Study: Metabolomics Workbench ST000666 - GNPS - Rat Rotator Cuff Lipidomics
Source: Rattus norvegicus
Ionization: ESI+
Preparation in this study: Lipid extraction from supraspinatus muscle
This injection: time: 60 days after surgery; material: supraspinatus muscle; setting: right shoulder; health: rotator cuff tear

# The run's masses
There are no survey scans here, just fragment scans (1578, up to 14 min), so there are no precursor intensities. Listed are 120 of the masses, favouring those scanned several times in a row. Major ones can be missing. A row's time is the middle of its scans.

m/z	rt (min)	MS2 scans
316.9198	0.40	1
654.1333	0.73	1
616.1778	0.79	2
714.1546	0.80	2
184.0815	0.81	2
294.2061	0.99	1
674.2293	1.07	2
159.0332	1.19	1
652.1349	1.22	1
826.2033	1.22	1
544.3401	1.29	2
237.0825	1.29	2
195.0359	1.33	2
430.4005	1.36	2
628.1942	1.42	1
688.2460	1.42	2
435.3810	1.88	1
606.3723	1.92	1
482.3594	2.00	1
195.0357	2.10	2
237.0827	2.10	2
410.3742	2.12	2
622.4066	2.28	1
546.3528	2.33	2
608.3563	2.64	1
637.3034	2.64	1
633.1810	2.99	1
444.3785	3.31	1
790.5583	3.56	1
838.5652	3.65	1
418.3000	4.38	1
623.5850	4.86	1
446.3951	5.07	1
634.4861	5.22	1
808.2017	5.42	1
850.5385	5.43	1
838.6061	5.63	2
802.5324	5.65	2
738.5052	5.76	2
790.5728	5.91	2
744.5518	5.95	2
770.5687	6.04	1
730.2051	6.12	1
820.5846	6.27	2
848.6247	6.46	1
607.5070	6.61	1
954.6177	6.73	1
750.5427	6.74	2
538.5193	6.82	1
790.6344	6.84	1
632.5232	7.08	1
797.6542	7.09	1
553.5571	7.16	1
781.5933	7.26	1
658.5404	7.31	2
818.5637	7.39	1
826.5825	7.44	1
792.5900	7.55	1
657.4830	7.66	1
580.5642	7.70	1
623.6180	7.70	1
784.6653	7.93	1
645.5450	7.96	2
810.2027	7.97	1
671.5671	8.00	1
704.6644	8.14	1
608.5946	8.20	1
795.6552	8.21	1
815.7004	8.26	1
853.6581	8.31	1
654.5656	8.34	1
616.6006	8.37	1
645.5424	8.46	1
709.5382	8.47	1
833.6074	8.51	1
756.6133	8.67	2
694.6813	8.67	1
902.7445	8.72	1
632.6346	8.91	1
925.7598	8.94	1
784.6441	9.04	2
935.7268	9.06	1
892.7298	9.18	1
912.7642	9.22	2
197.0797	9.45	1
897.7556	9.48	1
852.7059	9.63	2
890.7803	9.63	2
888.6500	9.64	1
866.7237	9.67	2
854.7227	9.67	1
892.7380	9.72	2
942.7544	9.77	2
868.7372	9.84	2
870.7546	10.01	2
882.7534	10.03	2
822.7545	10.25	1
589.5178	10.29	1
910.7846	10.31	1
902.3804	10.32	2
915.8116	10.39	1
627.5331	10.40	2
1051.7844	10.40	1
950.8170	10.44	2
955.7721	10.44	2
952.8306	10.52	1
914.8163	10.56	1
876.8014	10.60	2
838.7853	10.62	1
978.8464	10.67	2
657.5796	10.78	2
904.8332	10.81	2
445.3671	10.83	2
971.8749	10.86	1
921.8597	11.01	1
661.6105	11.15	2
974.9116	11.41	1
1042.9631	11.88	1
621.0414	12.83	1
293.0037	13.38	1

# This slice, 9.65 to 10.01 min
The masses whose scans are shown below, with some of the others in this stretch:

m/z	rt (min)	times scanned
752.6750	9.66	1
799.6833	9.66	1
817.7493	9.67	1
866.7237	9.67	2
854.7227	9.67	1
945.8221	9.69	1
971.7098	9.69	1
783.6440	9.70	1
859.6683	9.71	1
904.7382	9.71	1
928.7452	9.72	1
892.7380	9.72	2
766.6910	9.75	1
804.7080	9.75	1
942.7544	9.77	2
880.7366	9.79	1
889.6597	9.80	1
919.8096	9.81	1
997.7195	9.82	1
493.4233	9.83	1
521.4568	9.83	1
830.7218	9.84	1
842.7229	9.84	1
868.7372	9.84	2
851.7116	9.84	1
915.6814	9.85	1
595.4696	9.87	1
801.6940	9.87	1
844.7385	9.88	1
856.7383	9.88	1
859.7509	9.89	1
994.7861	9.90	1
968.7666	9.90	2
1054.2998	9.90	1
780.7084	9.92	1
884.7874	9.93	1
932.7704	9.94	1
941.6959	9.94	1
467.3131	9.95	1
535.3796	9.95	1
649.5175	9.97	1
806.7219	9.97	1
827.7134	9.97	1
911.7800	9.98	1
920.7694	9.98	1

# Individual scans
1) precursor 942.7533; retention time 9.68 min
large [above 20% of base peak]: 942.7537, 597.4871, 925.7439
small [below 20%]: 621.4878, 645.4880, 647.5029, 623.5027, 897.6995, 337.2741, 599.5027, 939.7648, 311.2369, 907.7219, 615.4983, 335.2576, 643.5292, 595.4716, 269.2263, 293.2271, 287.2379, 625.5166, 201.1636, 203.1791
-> [M+NH4]+ of TG 58:11, C61H96O6 (rule-based lipid annotation).
Peak assignments:
311.2369 C22H31O+
337.2741 C21H37O3+
597.4871 C39H65O4+
599.5027 C39H67O4+
615.4983 C39H67O5+
621.4878 C41H65O4+
623.5027 C41H67O4+
645.4880 C43H65O4+
647.5029 C43H67O4+
897.6995 C59H93O6+ (loss of C2H7N)
907.7219 C61H95O5+ (loss of H2O + NH3)
942.7537 C61H100NO6+ precursor

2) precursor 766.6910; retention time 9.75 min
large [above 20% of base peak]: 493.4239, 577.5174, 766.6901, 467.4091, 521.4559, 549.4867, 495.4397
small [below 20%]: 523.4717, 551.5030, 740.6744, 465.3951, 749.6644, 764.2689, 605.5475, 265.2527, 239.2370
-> triacylglycerol; TG 44:1; C47H88O6; [M+NH4]+.
Peak assignments:
465.3951 C29H53O4+
467.4091 C29H55O4+
493.4239 C31H57O4+
495.4397 C31H59O4+
521.4559 C33H61O4+
523.4717 C33H63O4+
549.4867 C35H65O4+
551.5030 C35H67O4+
577.5174 C37H69O4+ (loss of C10H23NO2)
740.6744 C45H90NO6+ (loss of C2H2)
749.6644 C47H89O6+ (loss of NH3)
766.6901 C47H92NO6+ precursor

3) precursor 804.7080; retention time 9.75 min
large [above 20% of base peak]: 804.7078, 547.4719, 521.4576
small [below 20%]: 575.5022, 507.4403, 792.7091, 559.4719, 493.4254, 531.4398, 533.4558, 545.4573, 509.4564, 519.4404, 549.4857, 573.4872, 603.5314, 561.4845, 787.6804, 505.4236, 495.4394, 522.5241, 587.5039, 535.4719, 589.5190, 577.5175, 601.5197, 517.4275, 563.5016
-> The ion is C50H94NO6+. Class: Glycerolipids.
Peak assignments:
493.4254 C31H57O4+
495.4394 C31H59O4+
505.4236 C32H57O4+
507.4403 C32H59O4+
509.4564 C32H61O4+
517.4275 C33H57O4+
519.4404 C33H59O4+
521.4576 C33H61O4+
522.5241 C34H68NO2+
531.4398 C34H59O4+
533.4558 C34H61O4+
535.4719 C34H63O4+
545.4573 C35H61O4+
547.4719 C35H63O4+
549.4857 C35H65O4+
559.4719 C36H63O4+
573.4872 C37H65O4+
575.5022 C37H67O4+
577.5175 C37H69O4+
587.5039 C38H67O4+
589.5190 C38H69O4+
601.5197 C39H69O4+
787.6804 C50H91O6+ (loss of NH3)
804.7078 C50H94NO6+ precursor

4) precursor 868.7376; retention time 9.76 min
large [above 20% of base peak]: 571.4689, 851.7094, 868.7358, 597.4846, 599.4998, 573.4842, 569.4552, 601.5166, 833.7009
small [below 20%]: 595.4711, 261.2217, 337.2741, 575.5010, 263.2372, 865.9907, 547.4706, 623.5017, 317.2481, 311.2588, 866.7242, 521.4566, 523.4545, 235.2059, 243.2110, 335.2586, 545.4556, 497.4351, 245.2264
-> [M+NH4]+ of TG 52:6, C55H94O6 (rule-based lipid annotation).
Peak assignments:
261.2217 C18H29O+
263.2372 C18H31O+
311.2588 C19H35O3+
317.2481 C21H33O2+
337.2741 C21H37O3+
521.4566 C33H61O4+
547.4706 C35H63O4+
569.4552 C37H61O4+
575.5010 C37H67O4+
595.4711 C39H63O4+
601.5166 C39H69O4+
623.5017 C41H67O4+
833.7009 C55H93O5+ (loss of H2O + NH3)
851.7094 C55H95O6+ (loss of NH3)
868.7358 C55H98NO6+ precursor

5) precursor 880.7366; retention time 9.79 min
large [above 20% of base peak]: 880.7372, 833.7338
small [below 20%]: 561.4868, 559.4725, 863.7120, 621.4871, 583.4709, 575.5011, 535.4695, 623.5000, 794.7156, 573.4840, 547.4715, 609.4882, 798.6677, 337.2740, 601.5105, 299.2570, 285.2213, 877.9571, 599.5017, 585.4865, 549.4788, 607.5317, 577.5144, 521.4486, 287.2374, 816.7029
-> Level 3: TG 53:7 | C56H94O6 | [M+NH4]+. Sum composition; the individual chains are not resolved.
Peak assignments:
299.2570 C18H35O3+
337.2740 C21H37O3+
547.4715 C35H63O4+
559.4725 C36H63O4+
561.4868 C36H65O4+
575.5011 C37H67O4+
583.4709 C38H63O4+
609.4882 C40H65O4+
621.4871 C41H65O4+
863.7120 C56H95O6+ (loss of NH3)
880.7372 C56H98NO6+ precursor

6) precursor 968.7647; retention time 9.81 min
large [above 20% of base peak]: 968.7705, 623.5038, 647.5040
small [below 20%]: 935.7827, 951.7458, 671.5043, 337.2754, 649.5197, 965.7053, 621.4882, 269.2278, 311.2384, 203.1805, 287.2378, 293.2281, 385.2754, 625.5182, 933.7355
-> [M+NH4]+ of TG 60:12, C63H98O6 (rule-based lipid annotation).
Peak assignments:
203.1805 C15H23+
269.2278 C20H29+
287.2378 C20H31O+
311.2384 C22H31O+
337.2754 C21H37O3+
621.4882 C41H65O4+
623.5038 C41H67O4+
647.5040 C43H67O4+
649.5197 C43H69O4+
671.5043 C45H67O4+
951.7458 C63H99O6+ (loss of NH3)
968.7705 C63H102NO6+ precursor

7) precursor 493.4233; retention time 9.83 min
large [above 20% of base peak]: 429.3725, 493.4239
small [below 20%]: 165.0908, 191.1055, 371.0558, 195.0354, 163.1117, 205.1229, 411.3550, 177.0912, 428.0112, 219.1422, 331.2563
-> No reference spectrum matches. Candidate ion formulas, none certain: C31H57O4+, score 0.45.

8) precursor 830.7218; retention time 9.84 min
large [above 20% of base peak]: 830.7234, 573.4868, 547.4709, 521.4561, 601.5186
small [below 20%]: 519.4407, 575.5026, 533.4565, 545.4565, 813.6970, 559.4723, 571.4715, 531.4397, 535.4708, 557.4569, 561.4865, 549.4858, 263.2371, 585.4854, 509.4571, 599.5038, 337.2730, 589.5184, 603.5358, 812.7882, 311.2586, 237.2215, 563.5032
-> [M+NH4]+ of TG 49:4, C52H92O6 (rule-based lipid annotation).
Peak assignments:
263.2371 C18H31O+
337.2730 C21H37O3+
509.4571 C32H61O4+
519.4407 C33H59O4+
521.4561 C33H61O4+
531.4397 C34H59O4+
533.4565 C34H61O4+
535.4708 C34H63O4+
545.4565 C35H61O4+
547.4709 C35H63O4+
549.4858 C35H65O4+
557.4569 C36H61O4+
559.4723 C36H63O4+
561.4865 C36H65O4+
571.4715 C37H63O4+
573.4868 C37H65O4+
575.5026 C37H67O4+
585.4854 C38H65O4+
589.5184 C38H69O4+
599.5038 C39H67O4+
601.5186 C39H69O4+
813.6970 C52H93O6+ (loss of NH3)
830.7234 C52H96NO6+ precursor

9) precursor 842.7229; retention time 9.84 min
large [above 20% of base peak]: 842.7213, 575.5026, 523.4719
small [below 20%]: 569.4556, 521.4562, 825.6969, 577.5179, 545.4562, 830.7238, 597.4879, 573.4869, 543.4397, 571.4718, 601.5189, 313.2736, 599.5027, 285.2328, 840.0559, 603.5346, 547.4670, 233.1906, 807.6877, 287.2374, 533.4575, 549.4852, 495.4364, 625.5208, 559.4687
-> The ion is C53H96NO6+. Class: Glycerolipids.
Peak assignments:
233.1906 C16H25O+
313.2736 C19H37O3+
521.4562 C33H61O4+
523.4719 C33H63O4+
543.4397 C35H59O4+
545.4562 C35H61O4+
569.4556 C37H61O4+
571.4718 C37H63O4+
573.4869 C37H65O4+
575.5026 C37H67O4+
577.5179 C37H69O4+
597.4879 C39H65O4+
599.5027 C39H67O4+
601.5189 C39H69O4+
603.5346 C39H71O4+
807.6877 C53H91O5+ (loss of H2O + NH3)
825.6969 C53H93O6+ (loss of NH3)
842.7213 C53H96NO6+ precursor

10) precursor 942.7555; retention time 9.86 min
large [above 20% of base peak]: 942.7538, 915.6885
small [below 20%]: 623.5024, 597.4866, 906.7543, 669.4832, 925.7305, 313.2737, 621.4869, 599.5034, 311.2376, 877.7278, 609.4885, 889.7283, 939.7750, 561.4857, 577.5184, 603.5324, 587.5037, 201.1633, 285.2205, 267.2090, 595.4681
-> The ion is C61H100NO6+.

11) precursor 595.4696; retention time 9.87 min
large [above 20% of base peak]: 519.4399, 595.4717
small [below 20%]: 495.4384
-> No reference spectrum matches. Candidate ion formulas, none certain: C37H64NaO4+, score 0.11.

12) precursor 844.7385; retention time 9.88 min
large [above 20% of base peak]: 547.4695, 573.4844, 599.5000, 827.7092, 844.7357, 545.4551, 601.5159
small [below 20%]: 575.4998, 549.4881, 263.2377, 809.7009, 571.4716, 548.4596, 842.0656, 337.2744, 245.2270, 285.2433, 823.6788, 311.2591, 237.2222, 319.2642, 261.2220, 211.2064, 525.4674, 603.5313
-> [M+NH4]+ of TG 50:4, C53H94O6 (rule-based lipid annotation).
Peak assignments:
245.2270 C18H29+
263.2377 C18H31O+
285.2433 C17H33O3+
337.2744 C21H37O3+
545.4551 C35H61O4+
549.4881 C35H65O4+
571.4716 C37H63O4+
809.7009 C53H93O5+ (loss of H2O + NH3)
827.7092 C53H95O6+ (loss of NH3)
844.7357 C53H98NO6+ precursor

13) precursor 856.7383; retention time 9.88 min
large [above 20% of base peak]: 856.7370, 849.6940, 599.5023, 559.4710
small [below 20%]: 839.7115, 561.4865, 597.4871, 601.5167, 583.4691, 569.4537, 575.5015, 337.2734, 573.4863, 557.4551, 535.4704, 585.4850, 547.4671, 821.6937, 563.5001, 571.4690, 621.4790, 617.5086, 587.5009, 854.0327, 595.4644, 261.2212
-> Level 3: TG 51:5 | C54H94O6 | [M+NH4]+.
Peak assignments:
337.2734 C21H37O3+
535.4704 C34H63O4+
557.4551 C36H61O4+
559.4710 C36H63O4+
561.4865 C36H65O4+
573.4863 C37H65O4+
575.5015 C37H67O4+
597.4871 C39H65O4+
599.5023 C39H67O4+
601.5167 C39H69O4+
839.7115 C54H95O6+ (loss of NH3)
856.7370 C54H98NO6+ precursor

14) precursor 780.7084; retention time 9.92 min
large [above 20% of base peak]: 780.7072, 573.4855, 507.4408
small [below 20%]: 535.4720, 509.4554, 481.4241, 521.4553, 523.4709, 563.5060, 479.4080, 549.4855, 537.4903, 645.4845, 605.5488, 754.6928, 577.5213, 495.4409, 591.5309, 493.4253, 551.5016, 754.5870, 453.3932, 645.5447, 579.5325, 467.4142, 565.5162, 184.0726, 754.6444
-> triacylglycerol; TG 45:1; C48H90O6; [M+NH4]+.
Peak assignments:
453.3932 C28H53O4+
479.4080 C30H55O4+
481.4241 C30H57O4+
493.4253 C31H57O4+
495.4409 C31H59O4+
507.4408 C32H59O4+
509.4554 C32H61O4+
521.4553 C33H61O4+
523.4709 C33H63O4+
535.4720 C34H63O4+
537.4903 C34H65O4+
549.4855 C35H65O4+
551.5016 C35H67O4+
563.5060 C36H67O4+
577.5213 C37H69O4+
579.5325 C37H71O4+
605.5488 C39H73O4+ (loss of C9H21NO2)
754.6928 C46H92NO6+ (loss of C2H2)
780.7072 C48H94NO6+ precursor

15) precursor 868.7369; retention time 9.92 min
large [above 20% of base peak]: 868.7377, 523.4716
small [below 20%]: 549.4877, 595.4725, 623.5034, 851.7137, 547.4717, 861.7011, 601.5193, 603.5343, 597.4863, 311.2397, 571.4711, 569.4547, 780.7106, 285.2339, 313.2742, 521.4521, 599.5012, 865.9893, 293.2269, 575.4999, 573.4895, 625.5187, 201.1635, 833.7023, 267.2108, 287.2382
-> triacylglycerol; TG 52:6; C55H94O6; [M+NH4]+.
Peak assignments:
293.2269 C22H29+
313.2742 C19H37O3+
523.4716 C33H63O4+
547.4717 C35H63O4+
549.4877 C35H65O4+
569.4547 C37H61O4+
571.4711 C37H63O4+
595.4725 C39H63O4+
597.4863 C39H65O4+
599.5012 C39H67O4+
601.5193 C39H69O4+
603.5343 C39H71O4+
623.5034 C41H67O4+
780.7106 C48H94NO6+ (loss of C7H4)
851.7137 C55H95O6+ (loss of NH3)
868.7377 C55H98NO6+ precursor

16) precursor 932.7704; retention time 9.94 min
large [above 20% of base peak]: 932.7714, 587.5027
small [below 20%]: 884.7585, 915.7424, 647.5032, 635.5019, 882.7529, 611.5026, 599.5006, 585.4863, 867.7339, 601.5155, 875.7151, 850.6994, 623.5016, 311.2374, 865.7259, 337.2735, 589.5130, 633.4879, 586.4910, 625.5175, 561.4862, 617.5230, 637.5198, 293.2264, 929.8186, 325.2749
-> triacylglycerol; TG 57:9; C60H98O6; [M+NH4]+.
Peak assignments:
311.2374 C22H31O+
337.2735 C21H37O3+
585.4863 C38H65O4+
587.5027 C38H67O4+
611.5026 C40H67O4+
623.5016 C41H67O4+
635.5019 C42H67O4+
647.5032 C43H67O4+
865.7259 C56H97O6+ (loss of C4H5N)
875.7151 C57H95O6+ (loss of C3H7N)
882.7529 C56H100NO6+ (loss of C4H2)
915.7424 C60H99O6+ (loss of NH3)
932.7714 C60H102NO6+ precursor

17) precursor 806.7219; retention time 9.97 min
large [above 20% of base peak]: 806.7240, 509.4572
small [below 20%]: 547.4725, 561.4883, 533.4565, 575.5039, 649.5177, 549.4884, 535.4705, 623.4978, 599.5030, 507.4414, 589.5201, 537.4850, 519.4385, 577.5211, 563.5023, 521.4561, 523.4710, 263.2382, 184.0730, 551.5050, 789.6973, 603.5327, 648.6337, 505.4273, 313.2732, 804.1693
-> triacylglycerol; TG 47:2; C50H92O6; [M+NH4]+.
Peak assignments:
263.2382 C18H31O+
507.4414 C32H59O4+
509.4572 C32H61O4+
519.4385 C33H59O4+
521.4561 C33H61O4+
523.4710 C33H63O4+
533.4565 C34H61O4+
535.4705 C34H63O4+
547.4725 C35H63O4+
549.4884 C35H65O4+
551.5050 C35H67O4+
561.4883 C36H65O4+
563.5023 C36H67O4+
575.5039 C37H67O4+
577.5211 C37H69O4+
589.5201 C38H69O4+
806.7240 C50H96NO6+ precursor

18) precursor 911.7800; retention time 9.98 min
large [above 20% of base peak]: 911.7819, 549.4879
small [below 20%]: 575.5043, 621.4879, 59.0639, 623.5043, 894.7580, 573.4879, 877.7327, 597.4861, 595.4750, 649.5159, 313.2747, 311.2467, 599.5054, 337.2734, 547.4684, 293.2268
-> The ion is C57H103N2O6+. Another ion of the same compound would help confirm this.
Peak assignments:
313.2747 C19H37O3+
549.4879 C35H65O4+
573.4879 C37H65O4+
575.5043 C37H67O4+
595.4750 C39H63O4+
623.5043 C41H67O4+
649.5159 C38H69N2O6+
894.7580 C57H100NO6+ (loss of NH3)
911.7819 C57H103N2O6+ precursor

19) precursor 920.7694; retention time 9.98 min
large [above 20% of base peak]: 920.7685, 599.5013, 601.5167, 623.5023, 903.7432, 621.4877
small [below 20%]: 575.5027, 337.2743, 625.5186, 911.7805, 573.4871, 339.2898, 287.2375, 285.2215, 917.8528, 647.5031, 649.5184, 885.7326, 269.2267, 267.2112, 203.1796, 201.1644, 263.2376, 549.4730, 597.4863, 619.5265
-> [M+NH4]+ of TG 56:8, C59H98O6 (rule-based lipid annotation).
Peak assignments:
203.1796 C15H23+
267.2112 C20H27+
269.2267 C20H29+
285.2215 C20H29O+
287.2375 C20H31O+
337.2743 C21H37O3+
339.2898 C21H39O3+
573.4871 C37H65O4+
575.5027 C37H67O4+
599.5013 C39H67O4+
601.5167 C39H69O4+
621.4877 C41H65O4+
623.5023 C41H67O4+
625.5186 C41H69O4+
647.5031 C43H67O4+
649.5184 C43H69O4+
885.7326 C59H97O5+ (loss of H2O + NH3)
903.7432 C59H99O6+ (loss of NH3)
920.7685 C59H102NO6+ precursor

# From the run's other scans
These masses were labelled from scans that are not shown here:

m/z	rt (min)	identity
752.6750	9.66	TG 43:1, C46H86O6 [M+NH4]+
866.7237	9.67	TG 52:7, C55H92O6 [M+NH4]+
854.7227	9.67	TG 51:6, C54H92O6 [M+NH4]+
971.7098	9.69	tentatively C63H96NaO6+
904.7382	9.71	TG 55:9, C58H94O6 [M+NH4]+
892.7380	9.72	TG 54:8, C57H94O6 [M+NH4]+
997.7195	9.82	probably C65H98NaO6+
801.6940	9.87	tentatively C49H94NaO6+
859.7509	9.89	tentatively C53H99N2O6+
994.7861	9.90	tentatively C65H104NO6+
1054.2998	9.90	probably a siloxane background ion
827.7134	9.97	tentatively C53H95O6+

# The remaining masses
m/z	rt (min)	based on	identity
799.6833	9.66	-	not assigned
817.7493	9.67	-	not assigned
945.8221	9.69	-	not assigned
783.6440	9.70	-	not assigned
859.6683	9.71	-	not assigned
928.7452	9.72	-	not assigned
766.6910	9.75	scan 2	TG 44:1, C47H88O6 [M+NH4]+
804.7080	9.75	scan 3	C50H94NO6+
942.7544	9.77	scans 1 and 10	TG 58:11, C61H96O6 [M+NH4]+
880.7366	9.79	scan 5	TG 53:7, C56H94O6 [M+NH4]+
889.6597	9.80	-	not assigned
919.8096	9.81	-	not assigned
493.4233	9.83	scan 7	not assigned
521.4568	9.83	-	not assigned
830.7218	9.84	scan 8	TG 49:4, C52H92O6 [M+NH4]+
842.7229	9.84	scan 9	C53H96NO6+
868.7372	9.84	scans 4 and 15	TG 52:6, C55H94O6 [M+NH4]+
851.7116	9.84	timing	probably [M+H]+ of the molecule that gives 868.7372 (TG 52:6)
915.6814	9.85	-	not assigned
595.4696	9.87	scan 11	not assigned
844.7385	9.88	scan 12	TG 50:4, C53H94O6 [M+NH4]+
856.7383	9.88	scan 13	TG 51:5, C54H94O6 [M+NH4]+
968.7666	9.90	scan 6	TG 60:12, C63H98O6 [M+NH4]+
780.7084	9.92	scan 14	TG 45:1, C48H90O6 [M+NH4]+
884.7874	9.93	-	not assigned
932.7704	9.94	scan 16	TG 57:9, C60H98O6 [M+NH4]+
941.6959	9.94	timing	probably [M+K]+ of the molecule that gives 920.7694 (TG 56:8)
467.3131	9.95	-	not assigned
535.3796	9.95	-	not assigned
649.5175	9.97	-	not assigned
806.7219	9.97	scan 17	TG 47:2, C50H92O6 [M+NH4]+
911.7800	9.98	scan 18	probably C57H103N2O6+
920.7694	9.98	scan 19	TG 56:8, C59H98O6 [M+NH4]+

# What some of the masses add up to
- At 9.84 min, 2 masses probably come from one molecule, TG 52:6 (C55H94O6): 868.7372 [M+NH4]+ and 851.7116 [M+H]+.
- At 9.98 min, 2 masses probably come from one molecule, TG 56:8 (C59H98O6): 920.7694 [M+NH4]+ and 941.6959 [M+K]+.